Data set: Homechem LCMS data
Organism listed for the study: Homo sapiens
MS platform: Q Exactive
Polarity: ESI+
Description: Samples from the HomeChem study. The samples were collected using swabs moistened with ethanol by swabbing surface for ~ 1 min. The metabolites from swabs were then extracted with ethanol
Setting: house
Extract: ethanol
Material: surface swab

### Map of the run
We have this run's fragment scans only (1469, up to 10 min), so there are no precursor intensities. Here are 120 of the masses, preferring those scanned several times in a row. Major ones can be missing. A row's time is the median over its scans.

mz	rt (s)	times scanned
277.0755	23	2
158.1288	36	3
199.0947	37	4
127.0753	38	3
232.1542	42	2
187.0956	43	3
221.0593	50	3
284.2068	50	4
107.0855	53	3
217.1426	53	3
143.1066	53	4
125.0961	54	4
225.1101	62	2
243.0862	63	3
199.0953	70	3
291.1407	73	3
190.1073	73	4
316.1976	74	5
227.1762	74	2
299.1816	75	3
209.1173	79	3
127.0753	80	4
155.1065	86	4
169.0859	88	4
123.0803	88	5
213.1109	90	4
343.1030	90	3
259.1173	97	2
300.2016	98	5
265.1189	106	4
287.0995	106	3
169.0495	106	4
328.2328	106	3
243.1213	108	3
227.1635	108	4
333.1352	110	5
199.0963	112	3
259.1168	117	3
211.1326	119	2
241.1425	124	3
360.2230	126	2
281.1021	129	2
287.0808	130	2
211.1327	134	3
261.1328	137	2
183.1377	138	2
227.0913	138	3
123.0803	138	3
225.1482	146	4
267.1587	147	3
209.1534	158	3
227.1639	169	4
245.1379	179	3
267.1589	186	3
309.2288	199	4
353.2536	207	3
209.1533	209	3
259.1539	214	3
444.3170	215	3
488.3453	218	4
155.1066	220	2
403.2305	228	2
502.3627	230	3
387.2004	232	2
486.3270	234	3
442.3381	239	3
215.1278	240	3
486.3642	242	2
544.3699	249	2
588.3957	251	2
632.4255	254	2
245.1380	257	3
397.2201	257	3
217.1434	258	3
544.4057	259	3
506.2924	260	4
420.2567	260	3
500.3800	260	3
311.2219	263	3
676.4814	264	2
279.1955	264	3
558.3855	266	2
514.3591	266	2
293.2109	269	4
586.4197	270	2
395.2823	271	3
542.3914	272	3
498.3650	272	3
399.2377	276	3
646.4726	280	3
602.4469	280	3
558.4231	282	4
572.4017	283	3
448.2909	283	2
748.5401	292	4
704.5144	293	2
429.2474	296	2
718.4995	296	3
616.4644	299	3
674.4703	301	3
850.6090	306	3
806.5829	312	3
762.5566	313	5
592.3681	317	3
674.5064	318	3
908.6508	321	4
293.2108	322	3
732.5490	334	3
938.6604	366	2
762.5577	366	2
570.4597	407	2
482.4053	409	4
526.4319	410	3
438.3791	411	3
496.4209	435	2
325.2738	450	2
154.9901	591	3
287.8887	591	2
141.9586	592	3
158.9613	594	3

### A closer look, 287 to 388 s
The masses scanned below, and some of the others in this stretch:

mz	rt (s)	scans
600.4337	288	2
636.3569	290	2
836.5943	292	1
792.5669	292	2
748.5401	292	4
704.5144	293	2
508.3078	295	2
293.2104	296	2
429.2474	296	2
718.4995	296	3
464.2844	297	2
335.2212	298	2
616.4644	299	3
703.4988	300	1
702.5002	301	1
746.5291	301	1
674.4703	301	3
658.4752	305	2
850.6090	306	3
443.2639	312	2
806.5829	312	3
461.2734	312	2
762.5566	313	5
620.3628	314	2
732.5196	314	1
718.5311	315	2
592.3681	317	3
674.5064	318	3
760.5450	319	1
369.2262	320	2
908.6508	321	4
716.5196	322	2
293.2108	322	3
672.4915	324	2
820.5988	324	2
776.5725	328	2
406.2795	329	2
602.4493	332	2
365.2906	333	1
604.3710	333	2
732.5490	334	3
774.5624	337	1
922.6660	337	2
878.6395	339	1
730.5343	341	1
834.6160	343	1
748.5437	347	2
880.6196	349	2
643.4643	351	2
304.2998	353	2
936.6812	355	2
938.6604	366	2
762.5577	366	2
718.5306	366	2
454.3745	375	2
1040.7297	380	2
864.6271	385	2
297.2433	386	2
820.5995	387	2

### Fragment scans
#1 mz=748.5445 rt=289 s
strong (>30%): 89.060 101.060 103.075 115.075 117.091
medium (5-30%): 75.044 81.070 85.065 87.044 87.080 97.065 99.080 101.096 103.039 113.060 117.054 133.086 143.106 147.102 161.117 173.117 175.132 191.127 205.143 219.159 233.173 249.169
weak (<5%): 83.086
Fragment formulas: 117.091 C6H13O2+, 115.075 C6H11O2+, 103.075 C5H11O2+. Likely formula C36H74O14 ([M+NH4]+, ion C36H78NO14+).

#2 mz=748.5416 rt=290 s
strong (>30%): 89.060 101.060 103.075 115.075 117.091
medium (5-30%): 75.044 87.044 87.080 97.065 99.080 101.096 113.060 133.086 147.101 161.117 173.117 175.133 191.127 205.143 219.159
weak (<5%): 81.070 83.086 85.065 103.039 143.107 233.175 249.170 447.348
Assigned ions: 117.091 C6H13O2+, 103.075 C5H11O2+, 101.060 C5H9O2+, 89.060 C4H9O2+. Likely formula C36H74O14 ([M+NH4]+, ion C36H78NO14+). Class: Organooxygen compounds.

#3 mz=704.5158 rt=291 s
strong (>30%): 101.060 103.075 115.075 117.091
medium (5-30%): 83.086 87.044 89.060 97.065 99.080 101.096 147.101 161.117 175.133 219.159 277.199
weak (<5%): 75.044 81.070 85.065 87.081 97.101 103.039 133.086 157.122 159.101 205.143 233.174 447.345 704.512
Likely formula C34H70O13 ([M+NH4]+, ion C34H74NO13+). Class: Organooxygen compounds.

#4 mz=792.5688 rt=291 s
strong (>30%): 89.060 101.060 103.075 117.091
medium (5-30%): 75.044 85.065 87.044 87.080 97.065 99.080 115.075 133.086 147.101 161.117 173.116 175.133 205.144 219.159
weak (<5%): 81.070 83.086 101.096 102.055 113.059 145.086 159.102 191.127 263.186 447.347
Assigned ions: 103.075 C5H11O2+, 101.060 C5H9O2+, 89.060 C4H9O2+. Tentative composition C38H82NO15+.

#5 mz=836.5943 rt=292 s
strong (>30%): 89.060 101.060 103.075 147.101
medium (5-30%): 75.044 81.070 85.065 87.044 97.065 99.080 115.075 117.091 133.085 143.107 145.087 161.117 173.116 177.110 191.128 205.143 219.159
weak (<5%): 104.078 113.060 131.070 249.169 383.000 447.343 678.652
Fragments: 147.101 C7H15O3+, 103.075 C5H11O2+, 101.060 C5H9O2+, 89.060 C4H9O2+. Tentative composition C40H86NO16+.

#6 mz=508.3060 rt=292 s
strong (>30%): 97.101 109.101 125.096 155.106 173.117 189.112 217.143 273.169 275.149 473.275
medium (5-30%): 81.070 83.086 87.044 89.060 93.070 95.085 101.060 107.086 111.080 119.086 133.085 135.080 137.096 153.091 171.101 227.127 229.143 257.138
Low-mass fragments fit 173.117 C9H17O3+, 135.080 C9H11O+, 125.096 C8H13O+, 109.101 C8H13+, 97.101 C7H13+.

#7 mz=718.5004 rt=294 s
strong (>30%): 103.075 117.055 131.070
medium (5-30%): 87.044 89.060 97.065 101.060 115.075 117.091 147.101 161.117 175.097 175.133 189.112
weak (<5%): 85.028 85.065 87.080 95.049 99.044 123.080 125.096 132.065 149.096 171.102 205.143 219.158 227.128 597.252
Low-mass fragments fit 131.070 C6H11O3+, 117.055 C5H9O3+, 115.075 C6H11O2+, 103.075 C5H11O2+, 101.060 C5H9O2+. Ranked ion formulas (unconfirmed): C38H73NO9P+ 0.64; C40H68N3O8+ 0.25. If right, neutral C38H72NO9P, [M+H]+.

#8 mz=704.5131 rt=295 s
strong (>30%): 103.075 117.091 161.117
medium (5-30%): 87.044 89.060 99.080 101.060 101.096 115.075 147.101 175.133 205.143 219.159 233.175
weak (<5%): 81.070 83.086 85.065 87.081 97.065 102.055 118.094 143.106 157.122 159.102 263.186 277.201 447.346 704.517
Likely formula C34H70O13 ([M+NH4]+, ion C34H74NO13+). Class: Organooxygen compounds.

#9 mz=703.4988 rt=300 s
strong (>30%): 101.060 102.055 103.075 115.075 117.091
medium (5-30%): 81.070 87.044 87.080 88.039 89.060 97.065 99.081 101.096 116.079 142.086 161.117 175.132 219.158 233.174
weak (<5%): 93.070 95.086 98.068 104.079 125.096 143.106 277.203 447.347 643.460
Low-mass fragments fit 117.091 C6H13O2+, 115.075 C6H11O2+, 103.075 C5H11O2+, 102.055 C4H8NO2+, 101.060 C5H9O2+.

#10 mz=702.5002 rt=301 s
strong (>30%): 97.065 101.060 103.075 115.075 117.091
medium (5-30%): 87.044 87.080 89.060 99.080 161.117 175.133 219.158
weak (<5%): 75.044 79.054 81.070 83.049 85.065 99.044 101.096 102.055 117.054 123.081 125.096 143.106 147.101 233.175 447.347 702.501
Tentative composition C34H72NO13+. The call may need more than this one scan.

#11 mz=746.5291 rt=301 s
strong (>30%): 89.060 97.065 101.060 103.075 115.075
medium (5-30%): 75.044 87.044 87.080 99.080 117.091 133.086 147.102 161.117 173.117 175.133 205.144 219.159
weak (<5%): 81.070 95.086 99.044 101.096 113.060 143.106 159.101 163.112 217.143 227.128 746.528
Low-mass fragments fit 115.075 C6H11O2+, 103.075 C5H11O2+, 101.060 C5H9O2+, 97.065 C6H9O+, 89.060 C4H9O2+. Often a marker: 89.060 (polyethylene glycol unit); isomers are possible.

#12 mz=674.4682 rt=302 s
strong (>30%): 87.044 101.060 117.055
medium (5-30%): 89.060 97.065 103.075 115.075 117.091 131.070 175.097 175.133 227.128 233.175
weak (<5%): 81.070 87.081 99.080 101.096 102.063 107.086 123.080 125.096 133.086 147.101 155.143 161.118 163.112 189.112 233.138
Likely formula C32H64O13 ([M+NH4]+, ion C32H68NO13+). This scan alone may not settle the call.

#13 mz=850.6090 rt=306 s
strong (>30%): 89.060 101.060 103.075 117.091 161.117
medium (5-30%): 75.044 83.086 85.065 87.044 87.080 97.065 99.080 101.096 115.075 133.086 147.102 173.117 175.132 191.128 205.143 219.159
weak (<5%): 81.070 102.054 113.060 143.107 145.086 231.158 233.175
Peaks explained: 161.117 C8H17O3+, 147.102 C7H15O3+, 117.091 C6H13O2+, 103.075 C5H11O2+, 101.060 C5H9O2+, 89.060 C4H9O2+. Tentative composition C41H88NO16+.

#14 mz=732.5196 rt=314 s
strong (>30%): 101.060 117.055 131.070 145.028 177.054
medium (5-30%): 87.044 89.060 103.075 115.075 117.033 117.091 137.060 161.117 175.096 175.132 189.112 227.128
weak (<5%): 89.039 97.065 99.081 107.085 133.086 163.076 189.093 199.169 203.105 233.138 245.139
Low-mass fragments fit 131.070 C6H11O3+, 117.055 C5H9O3+, 103.075 C5H11O2+, 101.060 C5H9O2+, 87.044 C4H7O2+. Ranked ion formulas (unconfirmed): C46H70NO6+ 0.50; C39H75NO9P+ 0.09.

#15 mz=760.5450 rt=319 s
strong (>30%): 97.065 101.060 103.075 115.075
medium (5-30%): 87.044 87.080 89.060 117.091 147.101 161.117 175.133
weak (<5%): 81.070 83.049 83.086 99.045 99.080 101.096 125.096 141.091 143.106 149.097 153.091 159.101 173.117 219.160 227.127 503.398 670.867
Low-mass fragments fit 117.091 C6H13O2+, 115.075 C6H11O2+, 103.075 C5H11O2+, 101.060 C5H9O2+, 97.065 C6H9O+.

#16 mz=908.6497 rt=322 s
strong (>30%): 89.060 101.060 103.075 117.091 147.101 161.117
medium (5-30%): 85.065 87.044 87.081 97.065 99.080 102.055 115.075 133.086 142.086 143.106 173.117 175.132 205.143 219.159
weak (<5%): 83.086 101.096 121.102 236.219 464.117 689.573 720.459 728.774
Low-mass fragments fit 147.101 C7H15O3+, 117.091 C6H13O2+, 103.075 C5H11O2+, 101.060 C5H9O2+, 89.060 C4H9O2+. Often a marker: 89.060 (polyethylene glycol unit); isomers are possible.

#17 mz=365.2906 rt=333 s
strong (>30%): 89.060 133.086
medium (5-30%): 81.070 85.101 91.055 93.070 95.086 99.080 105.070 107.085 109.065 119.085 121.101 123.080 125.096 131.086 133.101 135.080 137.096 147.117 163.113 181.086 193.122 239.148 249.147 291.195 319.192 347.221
Likely formula C19H40O6 ([M+H]+, ion C19H41O6+). Class: Organooxygen compounds.
Candidates for C19H40O6 [M+H]+, with the chance of each: 3,6,9,12,15-Pentaoxatetracosan-1-ol, CCCCCCCCCOCCOCCOCCOCCOCCO (0.38); none of these (0.62)

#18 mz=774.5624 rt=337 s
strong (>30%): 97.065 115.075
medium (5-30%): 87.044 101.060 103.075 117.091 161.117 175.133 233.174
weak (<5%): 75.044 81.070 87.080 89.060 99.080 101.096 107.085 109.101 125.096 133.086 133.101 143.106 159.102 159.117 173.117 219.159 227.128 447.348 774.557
Low-mass fragments fit 117.091 C6H13O2+, 115.075 C6H11O2+, 103.075 C5H11O2+, 101.060 C5H9O2+, 97.065 C6H9O+.

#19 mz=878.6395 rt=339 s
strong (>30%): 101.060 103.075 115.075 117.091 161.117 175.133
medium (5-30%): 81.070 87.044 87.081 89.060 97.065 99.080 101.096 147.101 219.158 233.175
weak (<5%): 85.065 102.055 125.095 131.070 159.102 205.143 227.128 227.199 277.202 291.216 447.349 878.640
Low-mass fragments fit 161.117 C8H17O3+, 117.091 C6H13O2+, 115.075 C6H11O2+, 103.075 C5H11O2+, 101.060 C5H9O2+.

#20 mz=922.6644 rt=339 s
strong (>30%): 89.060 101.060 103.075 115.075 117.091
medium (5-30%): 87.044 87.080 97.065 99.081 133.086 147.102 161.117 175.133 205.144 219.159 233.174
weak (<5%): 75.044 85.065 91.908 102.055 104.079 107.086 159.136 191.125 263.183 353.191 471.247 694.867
Low-mass fragments fit 117.091 C6H13O2+, 115.075 C6H11O2+, 103.075 C5H11O2+, 101.060 C5H9O2+, 89.060 C4H9O2+. Often a marker: 89.060 (polyethylene glycol unit); isomers are possible.

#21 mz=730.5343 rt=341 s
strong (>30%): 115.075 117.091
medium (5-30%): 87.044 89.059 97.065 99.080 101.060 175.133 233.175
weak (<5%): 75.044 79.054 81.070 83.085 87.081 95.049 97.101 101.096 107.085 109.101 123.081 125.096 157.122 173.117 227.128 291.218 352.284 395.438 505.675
Low-mass fragments fit 117.091 C6H13O2+, 115.075 C6H11O2+, 97.065 C6H9O+, 89.059 C4H9O2+, 87.044 C4H7O2+.

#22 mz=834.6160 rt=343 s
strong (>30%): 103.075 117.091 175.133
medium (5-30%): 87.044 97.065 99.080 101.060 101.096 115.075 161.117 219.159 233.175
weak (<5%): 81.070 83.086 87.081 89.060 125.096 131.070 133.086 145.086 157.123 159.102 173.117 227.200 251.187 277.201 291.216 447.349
Peaks explained: 175.133 C9H19O3+, 117.091 C6H13O2+, 103.075 C5H11O2+. Tentative composition C41H88NO15+.
Candidates for C41H84O15 [M+NH4]+, with the chance of each: CCOCC(O)COC(C)COC(C)COC(C)COC(C)COC(C)COC(C)COC(C)COC(C)COC(C)COC(C)COC(C)COC(C)CO (0.09); CC(O)COC(C)COC(C)COC(C)COC(C)COC(C)COC(C)COC(C)COC(C)COC(C)COC(C)COC(C)COC(C)COCCO (in silico) (0.09); none of these (0.82)

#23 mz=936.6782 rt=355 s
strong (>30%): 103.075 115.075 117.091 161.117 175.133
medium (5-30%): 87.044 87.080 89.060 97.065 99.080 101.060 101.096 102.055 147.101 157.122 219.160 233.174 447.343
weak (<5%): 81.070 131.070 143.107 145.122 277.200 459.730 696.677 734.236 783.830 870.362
Low-mass fragments fit 161.117 C8H17O3+, 117.091 C6H13O2+, 115.075 C6H11O2+, 103.075 C5H11O2+, 101.060 C5H9O2+.

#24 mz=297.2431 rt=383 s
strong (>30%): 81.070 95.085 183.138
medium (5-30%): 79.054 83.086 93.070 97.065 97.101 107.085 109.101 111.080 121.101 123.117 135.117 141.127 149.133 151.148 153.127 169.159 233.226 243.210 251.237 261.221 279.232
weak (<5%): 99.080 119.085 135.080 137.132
Neutral losses: H2O to 279.232, CH2O2 to 251.237. Tentative composition C18H33O3+. This scan alone may not settle the call.

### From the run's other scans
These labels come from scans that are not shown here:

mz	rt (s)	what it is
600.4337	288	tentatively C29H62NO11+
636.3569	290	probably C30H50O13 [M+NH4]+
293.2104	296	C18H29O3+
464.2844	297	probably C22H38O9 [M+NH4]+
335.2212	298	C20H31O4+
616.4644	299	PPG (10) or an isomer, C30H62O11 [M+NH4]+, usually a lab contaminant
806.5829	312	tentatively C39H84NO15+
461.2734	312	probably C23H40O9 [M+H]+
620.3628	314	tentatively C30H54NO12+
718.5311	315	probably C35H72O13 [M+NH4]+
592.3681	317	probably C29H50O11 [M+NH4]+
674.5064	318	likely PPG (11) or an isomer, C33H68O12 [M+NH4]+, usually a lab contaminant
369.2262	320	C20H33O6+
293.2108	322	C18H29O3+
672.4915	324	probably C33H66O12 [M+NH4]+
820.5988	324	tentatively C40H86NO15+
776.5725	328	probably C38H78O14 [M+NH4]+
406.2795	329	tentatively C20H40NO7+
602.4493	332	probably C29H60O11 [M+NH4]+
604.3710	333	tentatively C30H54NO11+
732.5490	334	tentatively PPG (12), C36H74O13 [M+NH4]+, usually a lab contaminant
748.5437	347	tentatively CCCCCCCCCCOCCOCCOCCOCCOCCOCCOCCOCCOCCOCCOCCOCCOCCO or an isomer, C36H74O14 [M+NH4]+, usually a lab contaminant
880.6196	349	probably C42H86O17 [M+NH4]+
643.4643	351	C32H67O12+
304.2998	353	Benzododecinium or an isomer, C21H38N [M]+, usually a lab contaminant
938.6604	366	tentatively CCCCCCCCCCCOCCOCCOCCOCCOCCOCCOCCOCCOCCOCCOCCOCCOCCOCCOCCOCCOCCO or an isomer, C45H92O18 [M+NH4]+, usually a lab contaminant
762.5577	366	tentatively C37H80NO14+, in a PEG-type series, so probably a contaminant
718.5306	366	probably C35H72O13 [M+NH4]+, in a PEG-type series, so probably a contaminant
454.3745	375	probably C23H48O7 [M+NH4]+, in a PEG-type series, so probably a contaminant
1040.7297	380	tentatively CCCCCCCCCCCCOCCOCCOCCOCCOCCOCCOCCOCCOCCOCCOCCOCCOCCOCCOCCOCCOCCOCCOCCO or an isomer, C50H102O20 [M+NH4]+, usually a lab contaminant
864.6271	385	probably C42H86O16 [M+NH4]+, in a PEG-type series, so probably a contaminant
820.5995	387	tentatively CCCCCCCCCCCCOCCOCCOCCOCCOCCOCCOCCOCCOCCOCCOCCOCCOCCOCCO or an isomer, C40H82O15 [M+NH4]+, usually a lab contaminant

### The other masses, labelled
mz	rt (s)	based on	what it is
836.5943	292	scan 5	tentatively C40H86NO16+
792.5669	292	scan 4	tentatively C38H82NO15+
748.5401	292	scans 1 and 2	probably C36H74O14 [M+NH4]+
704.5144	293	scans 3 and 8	probably C34H70O13 [M+NH4]+
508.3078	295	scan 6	unlabelled
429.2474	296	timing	probably [M+H-H2O]+ of the molecule that gives 464.2844 (C22H38O9)
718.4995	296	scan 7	unlabelled
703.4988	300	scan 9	unlabelled
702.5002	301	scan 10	tentatively C34H72NO13+
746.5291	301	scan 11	unlabelled
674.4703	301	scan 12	probably C32H64O13 [M+NH4]+
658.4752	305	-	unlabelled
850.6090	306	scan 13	tentatively C41H88NO16+
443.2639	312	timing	probably [M+H-H2O]+ of the molecule that gives 461.2734 (C23H40O9)
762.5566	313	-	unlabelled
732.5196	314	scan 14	unlabelled
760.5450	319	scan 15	unlabelled
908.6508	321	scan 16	unlabelled
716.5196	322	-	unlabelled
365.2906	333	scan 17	probably C19H40O6 [M+H]+
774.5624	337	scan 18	unlabelled
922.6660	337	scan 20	unlabelled
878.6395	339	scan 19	unlabelled
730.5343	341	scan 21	unlabelled
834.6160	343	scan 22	tentatively C41H88NO15+
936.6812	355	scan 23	unlabelled
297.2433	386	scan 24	tentatively C18H33O3+

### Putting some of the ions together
- At 297 s, 2 masses probably come from one molecule, C22H38O9: 464.2844 [M+NH4]+ and 429.2474 [M+H-H2O]+.
- At 312 s, 2 masses probably come from one molecule, C23H40O9: 461.2734 [M+H]+ and 443.2639 [M+H-H2O]+.